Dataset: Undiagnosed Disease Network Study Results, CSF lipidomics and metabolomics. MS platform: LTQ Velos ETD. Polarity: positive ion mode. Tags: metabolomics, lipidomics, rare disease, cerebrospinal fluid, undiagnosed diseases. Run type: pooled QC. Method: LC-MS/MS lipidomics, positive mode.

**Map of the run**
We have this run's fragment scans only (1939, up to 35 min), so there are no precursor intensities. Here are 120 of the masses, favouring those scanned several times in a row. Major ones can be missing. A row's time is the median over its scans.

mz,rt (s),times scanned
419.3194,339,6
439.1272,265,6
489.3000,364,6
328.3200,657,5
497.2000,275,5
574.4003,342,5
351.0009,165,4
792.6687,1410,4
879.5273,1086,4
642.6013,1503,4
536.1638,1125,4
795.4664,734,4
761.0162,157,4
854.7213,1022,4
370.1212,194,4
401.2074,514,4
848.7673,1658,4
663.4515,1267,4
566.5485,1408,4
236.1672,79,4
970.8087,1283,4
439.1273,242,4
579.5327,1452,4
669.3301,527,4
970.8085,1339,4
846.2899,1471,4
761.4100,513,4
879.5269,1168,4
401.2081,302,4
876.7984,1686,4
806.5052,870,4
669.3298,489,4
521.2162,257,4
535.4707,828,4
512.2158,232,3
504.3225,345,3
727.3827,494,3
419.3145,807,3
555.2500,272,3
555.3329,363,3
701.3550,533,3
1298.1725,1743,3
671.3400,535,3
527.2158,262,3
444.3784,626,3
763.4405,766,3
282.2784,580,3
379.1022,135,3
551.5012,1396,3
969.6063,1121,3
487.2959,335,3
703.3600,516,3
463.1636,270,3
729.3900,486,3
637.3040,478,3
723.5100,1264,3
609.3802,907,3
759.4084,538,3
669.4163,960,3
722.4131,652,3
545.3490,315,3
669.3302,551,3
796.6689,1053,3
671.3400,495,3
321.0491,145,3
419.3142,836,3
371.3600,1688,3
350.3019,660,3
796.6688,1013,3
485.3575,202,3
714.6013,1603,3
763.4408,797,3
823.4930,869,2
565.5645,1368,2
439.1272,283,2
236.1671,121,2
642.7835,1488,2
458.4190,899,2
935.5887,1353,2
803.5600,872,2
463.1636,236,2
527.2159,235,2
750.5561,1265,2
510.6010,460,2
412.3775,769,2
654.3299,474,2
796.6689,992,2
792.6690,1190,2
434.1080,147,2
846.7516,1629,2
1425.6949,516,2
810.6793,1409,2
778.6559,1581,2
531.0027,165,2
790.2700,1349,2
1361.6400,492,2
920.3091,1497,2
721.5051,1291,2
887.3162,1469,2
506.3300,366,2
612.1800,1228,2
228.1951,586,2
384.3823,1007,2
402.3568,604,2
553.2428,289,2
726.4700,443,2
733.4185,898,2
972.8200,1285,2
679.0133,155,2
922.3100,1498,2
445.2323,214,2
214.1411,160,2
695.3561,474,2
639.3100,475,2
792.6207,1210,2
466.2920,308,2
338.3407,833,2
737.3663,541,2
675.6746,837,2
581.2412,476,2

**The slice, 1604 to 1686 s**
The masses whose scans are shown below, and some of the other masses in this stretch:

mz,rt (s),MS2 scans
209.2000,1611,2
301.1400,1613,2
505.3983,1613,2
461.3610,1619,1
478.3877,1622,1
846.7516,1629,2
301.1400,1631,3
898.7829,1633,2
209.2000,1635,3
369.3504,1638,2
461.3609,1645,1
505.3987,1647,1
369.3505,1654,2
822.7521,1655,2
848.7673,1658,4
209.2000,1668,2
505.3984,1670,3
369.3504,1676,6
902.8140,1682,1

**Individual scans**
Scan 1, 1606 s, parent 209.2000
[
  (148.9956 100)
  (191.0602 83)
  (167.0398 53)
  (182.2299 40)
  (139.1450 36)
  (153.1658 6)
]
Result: Best ion formula, uncertain: C13H25N2+. A better scan would help confirm this. Much of the strong signal is not assigned to this ion.

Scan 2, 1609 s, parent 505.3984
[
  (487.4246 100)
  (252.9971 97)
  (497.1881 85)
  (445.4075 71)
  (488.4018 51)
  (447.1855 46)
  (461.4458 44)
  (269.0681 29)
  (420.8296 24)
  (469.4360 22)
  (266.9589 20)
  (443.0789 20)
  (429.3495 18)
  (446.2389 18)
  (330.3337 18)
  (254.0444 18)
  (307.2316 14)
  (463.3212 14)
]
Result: Best ion formula, uncertain: C30H53N2O4+. A better scan would help confirm this.

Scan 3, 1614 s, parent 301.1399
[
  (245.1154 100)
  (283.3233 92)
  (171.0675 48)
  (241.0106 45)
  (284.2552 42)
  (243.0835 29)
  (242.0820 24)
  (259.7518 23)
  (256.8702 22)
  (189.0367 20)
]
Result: Likely formula C16H22O4 ([M+Na]+, ion C16H22NaO4+).

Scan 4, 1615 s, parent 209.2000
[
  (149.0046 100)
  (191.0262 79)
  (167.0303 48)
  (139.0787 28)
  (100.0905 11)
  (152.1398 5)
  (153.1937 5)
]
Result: Best ion formula, uncertain: C13H25N2+. A better scan would help confirm this. Much of the strong signal is not assigned to this ion.

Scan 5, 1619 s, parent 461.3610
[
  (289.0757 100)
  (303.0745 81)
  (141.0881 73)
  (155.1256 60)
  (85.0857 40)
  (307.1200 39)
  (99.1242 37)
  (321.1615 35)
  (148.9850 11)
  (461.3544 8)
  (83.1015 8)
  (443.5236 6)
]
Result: Best ion formula, uncertain: C29H49O4+. This ion alone may not settle the call. Much of the strong signal is not assigned to this ion.

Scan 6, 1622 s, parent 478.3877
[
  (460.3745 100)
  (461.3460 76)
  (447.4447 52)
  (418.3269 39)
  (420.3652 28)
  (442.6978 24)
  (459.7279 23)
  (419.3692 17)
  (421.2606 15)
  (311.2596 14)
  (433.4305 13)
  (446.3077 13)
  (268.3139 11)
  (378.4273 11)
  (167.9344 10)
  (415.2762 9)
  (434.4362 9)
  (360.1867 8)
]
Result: Best ion formula, uncertain: C29H52NO4+.

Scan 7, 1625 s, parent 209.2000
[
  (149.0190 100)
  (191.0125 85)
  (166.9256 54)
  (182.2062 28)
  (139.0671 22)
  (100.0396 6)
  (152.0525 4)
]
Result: Best ion formula, uncertain: C13H25N2+. A better scan would help confirm this. Much of the strong signal is not assigned to this ion.

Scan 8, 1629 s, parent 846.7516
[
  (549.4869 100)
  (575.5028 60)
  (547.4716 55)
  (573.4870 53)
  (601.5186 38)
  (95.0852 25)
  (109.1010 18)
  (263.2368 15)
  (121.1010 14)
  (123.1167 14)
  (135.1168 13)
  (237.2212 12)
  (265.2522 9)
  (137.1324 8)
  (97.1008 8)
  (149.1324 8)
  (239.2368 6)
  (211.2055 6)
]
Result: triacylglycerol; TG 50:3; C53H96O6; [M+NH4]+. Sum composition; the individual chains are not resolved.
Peak assignments: 95.0852 C7H11+; 97.1008 C7H13+; 109.1010 C8H13+; 121.1010 C9H13+; 123.1167 C9H15+; 135.1168 C10H15+; 137.1324 C10H17+; 149.1324 C11H17+; 211.2055 C14H27O+; 237.2212 C16H29O+; 239.2368 C16H31O+; 263.2368 C18H31O+; 265.2522 C18H33O+; 547.4716 C35H63O4+; 549.4869 C35H65O4+; 573.4870 C37H65O4+; 575.5028 C37H67O4+; 601.5186 C39H69O4+

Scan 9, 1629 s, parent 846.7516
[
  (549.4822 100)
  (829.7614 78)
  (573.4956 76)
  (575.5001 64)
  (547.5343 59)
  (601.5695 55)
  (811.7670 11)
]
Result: Composition C53H100NO6+; not identified further.

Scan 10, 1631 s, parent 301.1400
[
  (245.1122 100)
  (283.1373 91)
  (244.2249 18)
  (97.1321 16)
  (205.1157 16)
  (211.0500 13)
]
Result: Best ion formula, uncertain: C16H22NaO4+.

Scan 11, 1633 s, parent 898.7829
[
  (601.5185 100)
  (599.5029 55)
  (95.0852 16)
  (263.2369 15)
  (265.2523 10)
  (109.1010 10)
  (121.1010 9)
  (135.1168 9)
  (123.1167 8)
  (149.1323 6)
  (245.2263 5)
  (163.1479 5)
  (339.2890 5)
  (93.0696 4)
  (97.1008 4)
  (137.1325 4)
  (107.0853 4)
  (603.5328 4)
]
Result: triacylglycerol; TG 54:5; C57H100O6; [M+NH4]+.
Peak assignments: 93.0696 C7H9+; 95.0852 C7H11+; 97.1008 C7H13+; 107.0853 C8H11+; 109.1010 C8H13+; 121.1010 C9H13+; 123.1167 C9H15+; 135.1168 C10H15+; 137.1325 C10H17+; 149.1323 C11H17+; 163.1479 C12H19+; 245.2263 C18H29+; 263.2369 C18H31O+; 265.2523 C18H33O+; 339.2890 C21H39O3+; 599.5029 C39H67O4+; 601.5185 C39H69O4+; 603.5328 C39H71O4+

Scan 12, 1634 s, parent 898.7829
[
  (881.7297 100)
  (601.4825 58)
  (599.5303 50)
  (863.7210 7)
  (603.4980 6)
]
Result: Best ion formula, uncertain: C57H104NO6+. A better scan would help confirm this.

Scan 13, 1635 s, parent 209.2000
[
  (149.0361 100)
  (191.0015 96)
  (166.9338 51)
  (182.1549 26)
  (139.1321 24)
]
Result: Best ion formula, uncertain: C13H25N2+. A better scan would help confirm this. Much of the strong signal is not assigned to this ion.

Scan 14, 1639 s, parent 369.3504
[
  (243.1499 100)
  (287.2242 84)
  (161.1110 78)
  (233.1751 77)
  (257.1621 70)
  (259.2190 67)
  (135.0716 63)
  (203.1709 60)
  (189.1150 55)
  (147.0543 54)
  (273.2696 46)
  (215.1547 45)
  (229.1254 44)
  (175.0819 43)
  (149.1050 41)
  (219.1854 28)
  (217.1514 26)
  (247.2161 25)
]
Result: Composition C27H45+; not identified further. A better scan would help confirm this. Much of the strong signal is not assigned to this ion.

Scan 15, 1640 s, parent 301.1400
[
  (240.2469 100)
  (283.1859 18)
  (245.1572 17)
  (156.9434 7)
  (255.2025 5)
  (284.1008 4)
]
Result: Composition C16H22NaO4+; not identified further. A better scan would help confirm this.

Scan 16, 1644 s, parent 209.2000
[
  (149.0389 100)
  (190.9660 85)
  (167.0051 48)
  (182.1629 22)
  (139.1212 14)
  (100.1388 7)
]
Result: Best ion formula, uncertain: C13H25N2+. A better scan would help confirm this. Much of the strong signal is not assigned to this ion.

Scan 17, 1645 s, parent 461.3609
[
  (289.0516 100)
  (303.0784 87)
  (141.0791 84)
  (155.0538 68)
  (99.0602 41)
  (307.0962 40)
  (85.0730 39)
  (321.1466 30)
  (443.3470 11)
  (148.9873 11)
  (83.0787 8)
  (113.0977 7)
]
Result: Best ion formula, uncertain: C29H49O4+. This ion alone may not settle the call. Much of the strong signal is not assigned to this ion.

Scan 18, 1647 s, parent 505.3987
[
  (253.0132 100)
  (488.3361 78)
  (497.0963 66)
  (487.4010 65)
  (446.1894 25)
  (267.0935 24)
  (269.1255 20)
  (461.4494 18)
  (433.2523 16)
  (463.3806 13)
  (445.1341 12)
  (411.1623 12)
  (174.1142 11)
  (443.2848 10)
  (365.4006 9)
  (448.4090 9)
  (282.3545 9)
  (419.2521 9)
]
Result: Best ion formula, uncertain: C30H53N2O4+. A better scan would help confirm this. Much of the strong signal is not assigned to this ion.

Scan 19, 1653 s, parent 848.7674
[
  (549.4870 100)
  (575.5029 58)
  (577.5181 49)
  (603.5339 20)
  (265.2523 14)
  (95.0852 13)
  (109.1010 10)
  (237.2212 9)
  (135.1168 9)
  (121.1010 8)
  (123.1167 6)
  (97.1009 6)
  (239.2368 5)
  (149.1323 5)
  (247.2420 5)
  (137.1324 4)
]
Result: Lipid: TG 50:2 (C53H98O6, [M+NH4]+). Only the total of carbons and double bonds is known.
Peak assignments: 95.0852 C7H11+; 97.1009 C7H13+; 109.1010 C8H13+; 121.1010 C9H13+; 123.1167 C9H15+; 135.1168 C10H15+; 137.1324 C10H17+; 149.1323 C11H17+; 237.2212 C16H29O+; 239.2368 C16H31O+; 247.2420 C18H31+; 265.2523 C18H33O+; 549.4870 C35H65O4+; 575.5029 C37H67O4+; 577.5181 C37H69O4+; 603.5339 C39H71O4+

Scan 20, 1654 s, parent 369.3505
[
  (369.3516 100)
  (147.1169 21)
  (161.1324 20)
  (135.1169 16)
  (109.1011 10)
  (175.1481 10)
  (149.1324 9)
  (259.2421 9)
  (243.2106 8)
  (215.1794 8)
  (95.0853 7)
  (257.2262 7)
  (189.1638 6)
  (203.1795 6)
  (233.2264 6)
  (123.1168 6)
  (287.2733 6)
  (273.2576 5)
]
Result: Composition C27H45+; not identified further. Class: Steroids and steroid derivatives.
Peak assignments: 95.0853 C7H11+; 109.1011 C8H13+; 123.1168 C9H15+; 135.1169 C10H15+; 147.1169 C11H15+; 149.1324 C11H17+; 161.1324 C12H17+; 175.1481 C13H19+; 189.1638 C14H21+; 203.1795 C15H23+; 215.1794 C16H23+; 233.2264 C17H29+; 243.2106 C18H27+; 257.2262 C19H29+; 259.2421 C19H31+; 273.2576 C20H33+ (loss of C7H12); 287.2733 C21H35+ (loss of C6H10); 369.3516 precursor

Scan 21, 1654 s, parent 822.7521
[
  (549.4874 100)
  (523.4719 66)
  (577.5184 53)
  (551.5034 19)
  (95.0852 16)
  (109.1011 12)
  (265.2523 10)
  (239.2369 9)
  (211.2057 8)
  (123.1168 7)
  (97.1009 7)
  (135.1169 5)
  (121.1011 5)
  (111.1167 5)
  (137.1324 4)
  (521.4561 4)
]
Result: [M+NH4]+ of TG 48:1, C51H96O6 (rule-based lipid annotation).
Peak assignments: 95.0852 C7H11+; 97.1009 C7H13+; 109.1011 C8H13+; 111.1167 C8H15+; 121.1011 C9H13+; 123.1168 C9H15+; 135.1169 C10H15+; 137.1324 C10H17+; 211.2057 C14H27O+; 239.2369 C16H31O+; 265.2523 C18H33O+; 521.4561 C33H61O4+; 523.4719 C33H63O4+; 549.4874 C35H65O4+; 551.5034 C35H67O4+; 577.5184 C37H69O4+

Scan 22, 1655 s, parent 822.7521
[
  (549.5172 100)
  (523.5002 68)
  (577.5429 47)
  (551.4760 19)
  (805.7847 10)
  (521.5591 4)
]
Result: Best ion formula, uncertain: C51H100NO6+. A better scan would help confirm this. Much of the strong signal is not assigned to this ion.

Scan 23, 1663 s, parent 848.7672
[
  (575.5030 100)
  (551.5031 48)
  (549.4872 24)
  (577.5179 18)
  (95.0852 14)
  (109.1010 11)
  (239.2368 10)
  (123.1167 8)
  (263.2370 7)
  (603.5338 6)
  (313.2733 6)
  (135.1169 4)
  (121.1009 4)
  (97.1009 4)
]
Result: Level 3: TG 50:2 | C53H98O6 | [M+NH4]+.
Peak assignments: 95.0852 C7H11+; 97.1009 C7H13+; 109.1010 C8H13+; 121.1009 C9H13+; 123.1167 C9H15+; 135.1169 C10H15+; 239.2368 C16H31O+; 263.2370 C18H31O+; 313.2733 C19H37O3+; 549.4872 C35H65O4+; 551.5031 C35H67O4+; 575.5030 C37H67O4+; 577.5179 C37H69O4+; 603.5338 C39H71O4+

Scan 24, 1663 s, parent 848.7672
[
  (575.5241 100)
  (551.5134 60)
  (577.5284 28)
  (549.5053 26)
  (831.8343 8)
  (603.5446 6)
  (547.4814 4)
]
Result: Composition C53H102NO6+; not identified further. A better scan would help confirm this.

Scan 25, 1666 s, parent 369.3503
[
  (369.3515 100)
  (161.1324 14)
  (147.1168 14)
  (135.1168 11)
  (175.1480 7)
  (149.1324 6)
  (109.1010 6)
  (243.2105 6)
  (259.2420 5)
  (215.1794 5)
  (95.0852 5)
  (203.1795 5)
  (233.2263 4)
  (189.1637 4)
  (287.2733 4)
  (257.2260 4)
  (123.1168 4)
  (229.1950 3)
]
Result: Composition C27H45+; not identified further. Class: Steroids and steroid derivatives.
Peak assignments: 95.0852 C7H11+; 109.1010 C8H13+; 123.1168 C9H15+; 135.1168 C10H15+; 147.1168 C11H15+; 149.1324 C11H17+; 161.1324 C12H17+; 175.1480 C13H19+; 189.1637 C14H21+; 203.1795 C15H23+; 215.1794 C16H23+; 229.1950 C17H25+; 233.2263 C17H29+; 243.2105 C18H27+; 257.2260 C19H29+; 259.2420 C19H31+; 287.2733 C21H35+ (loss of C6H10); 369.3515 precursor

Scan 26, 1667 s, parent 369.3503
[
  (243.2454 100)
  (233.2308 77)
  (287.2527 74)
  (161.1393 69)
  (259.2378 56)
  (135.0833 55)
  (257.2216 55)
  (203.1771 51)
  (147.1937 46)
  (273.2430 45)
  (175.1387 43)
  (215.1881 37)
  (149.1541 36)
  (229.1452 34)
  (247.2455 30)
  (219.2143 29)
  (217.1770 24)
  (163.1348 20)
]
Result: Best ion formula, uncertain: C27H45+. A better scan would help confirm this. Much of the strong signal is not assigned to this ion.

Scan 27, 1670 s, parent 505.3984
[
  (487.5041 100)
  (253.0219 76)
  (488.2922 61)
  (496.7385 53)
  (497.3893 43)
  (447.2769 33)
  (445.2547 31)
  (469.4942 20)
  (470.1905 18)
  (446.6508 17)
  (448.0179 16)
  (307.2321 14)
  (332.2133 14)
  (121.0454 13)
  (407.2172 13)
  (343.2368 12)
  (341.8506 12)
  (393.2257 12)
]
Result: Best ion formula, uncertain: C30H53N2O4+. A better scan would help confirm this. Much of the strong signal is not assigned to this ion.

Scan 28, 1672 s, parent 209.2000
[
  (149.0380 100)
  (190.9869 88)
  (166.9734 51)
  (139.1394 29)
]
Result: Best ion formula, uncertain: C13H25N2+. A better scan would help confirm this. Much of the strong signal is not assigned to this ion.

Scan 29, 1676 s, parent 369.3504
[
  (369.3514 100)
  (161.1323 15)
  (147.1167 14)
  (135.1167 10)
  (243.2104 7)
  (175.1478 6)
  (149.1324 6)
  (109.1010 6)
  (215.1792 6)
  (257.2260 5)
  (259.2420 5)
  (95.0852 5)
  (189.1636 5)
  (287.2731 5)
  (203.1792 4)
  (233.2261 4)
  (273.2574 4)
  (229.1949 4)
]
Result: Composition C27H45+; not identified further. Class: Steroids and steroid derivatives.
Peak assignments: 95.0852 C7H11+; 109.1010 C8H13+; 135.1167 C10H15+; 147.1167 C11H15+; 149.1324 C11H17+; 161.1323 C12H17+; 175.1478 C13H19+; 189.1636 C14H21+; 203.1792 C15H23+; 215.1792 C16H23+; 229.1949 C17H25+; 233.2261 C17H29+; 243.2104 C18H27+; 257.2260 C19H29+; 259.2420 C19H31+; 273.2574 C20H33+ (loss of C7H12); 287.2731 C21H35+ (loss of C6H10); 369.3514 precursor

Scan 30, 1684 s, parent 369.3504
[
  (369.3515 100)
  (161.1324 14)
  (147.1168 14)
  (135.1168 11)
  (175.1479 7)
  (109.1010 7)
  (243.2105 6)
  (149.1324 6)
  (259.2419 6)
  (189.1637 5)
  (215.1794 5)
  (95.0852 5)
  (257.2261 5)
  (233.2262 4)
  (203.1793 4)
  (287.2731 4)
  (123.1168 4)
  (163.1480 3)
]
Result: Composition C27H45+; not identified further. Class: Steroids and steroid derivatives.
Peak assignments: 95.0852 C7H11+; 109.1010 C8H13+; 123.1168 C9H15+; 135.1168 C10H15+; 147.1168 C11H15+; 149.1324 C11H17+; 161.1324 C12H17+; 163.1480 C12H19+; 175.1479 C13H19+; 189.1637 C14H21+; 203.1793 C15H23+; 215.1794 C16H23+; 233.2262 C17H29+; 243.2105 C18H27+; 257.2261 C19H29+; 259.2419 C19H31+; 287.2731 C21H35+ (loss of C6H10); 369.3515 precursor

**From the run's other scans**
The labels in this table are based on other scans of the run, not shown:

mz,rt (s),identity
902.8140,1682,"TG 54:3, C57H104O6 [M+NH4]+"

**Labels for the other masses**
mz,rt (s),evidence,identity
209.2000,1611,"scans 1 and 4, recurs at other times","tentatively C13H25N2+ (the spectrum may be mixed) (perhaps background, or a peak's tail)"
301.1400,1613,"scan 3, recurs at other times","probably C16H22O4 [M+Na]+ (perhaps background, or a peak's tail)"
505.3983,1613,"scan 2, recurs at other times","tentatively C30H53N2O4+ (perhaps background, or a peak's tail)"
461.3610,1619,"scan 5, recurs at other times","tentatively C29H49O4+ (the spectrum may be mixed) (perhaps background, or a peak's tail)"
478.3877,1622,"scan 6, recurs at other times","tentatively C29H52NO4+ (perhaps background, or a peak's tail)"
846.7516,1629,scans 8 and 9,"TG 50:3, C53H96O6 [M+NH4]+"
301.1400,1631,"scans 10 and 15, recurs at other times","tentatively C16H22NaO4+ (perhaps background, or a peak's tail)"
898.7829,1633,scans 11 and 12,"TG 54:5, C57H100O6 [M+NH4]+"
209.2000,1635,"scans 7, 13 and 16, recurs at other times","tentatively C13H25N2+ (the spectrum may be mixed) (perhaps background, or a peak's tail)"
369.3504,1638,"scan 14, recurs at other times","probably C27H45+ (the spectrum may be mixed) (perhaps background, or a peak's tail)"
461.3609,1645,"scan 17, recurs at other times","tentatively C29H49O4+ (the spectrum may be mixed) (perhaps background, or a peak's tail)"
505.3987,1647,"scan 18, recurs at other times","tentatively C30H53N2O4+ (the spectrum may be mixed) (perhaps background, or a peak's tail)"
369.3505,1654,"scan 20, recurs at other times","C27H45+ (perhaps background, or a peak's tail)"
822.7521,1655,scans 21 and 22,"TG 48:1, C51H96O6 [M+NH4]+"
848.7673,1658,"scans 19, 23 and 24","TG 50:2, C53H98O6 [M+NH4]+"
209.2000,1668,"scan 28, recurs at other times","tentatively C13H25N2+ (the spectrum may be mixed) (perhaps background, or a peak's tail)"
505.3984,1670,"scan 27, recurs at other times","tentatively C30H53N2O4+ (the spectrum may be mixed) (perhaps background, or a peak's tail)"
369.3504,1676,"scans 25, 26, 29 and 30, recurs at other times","C27H45+ (perhaps background, or a peak's tail)"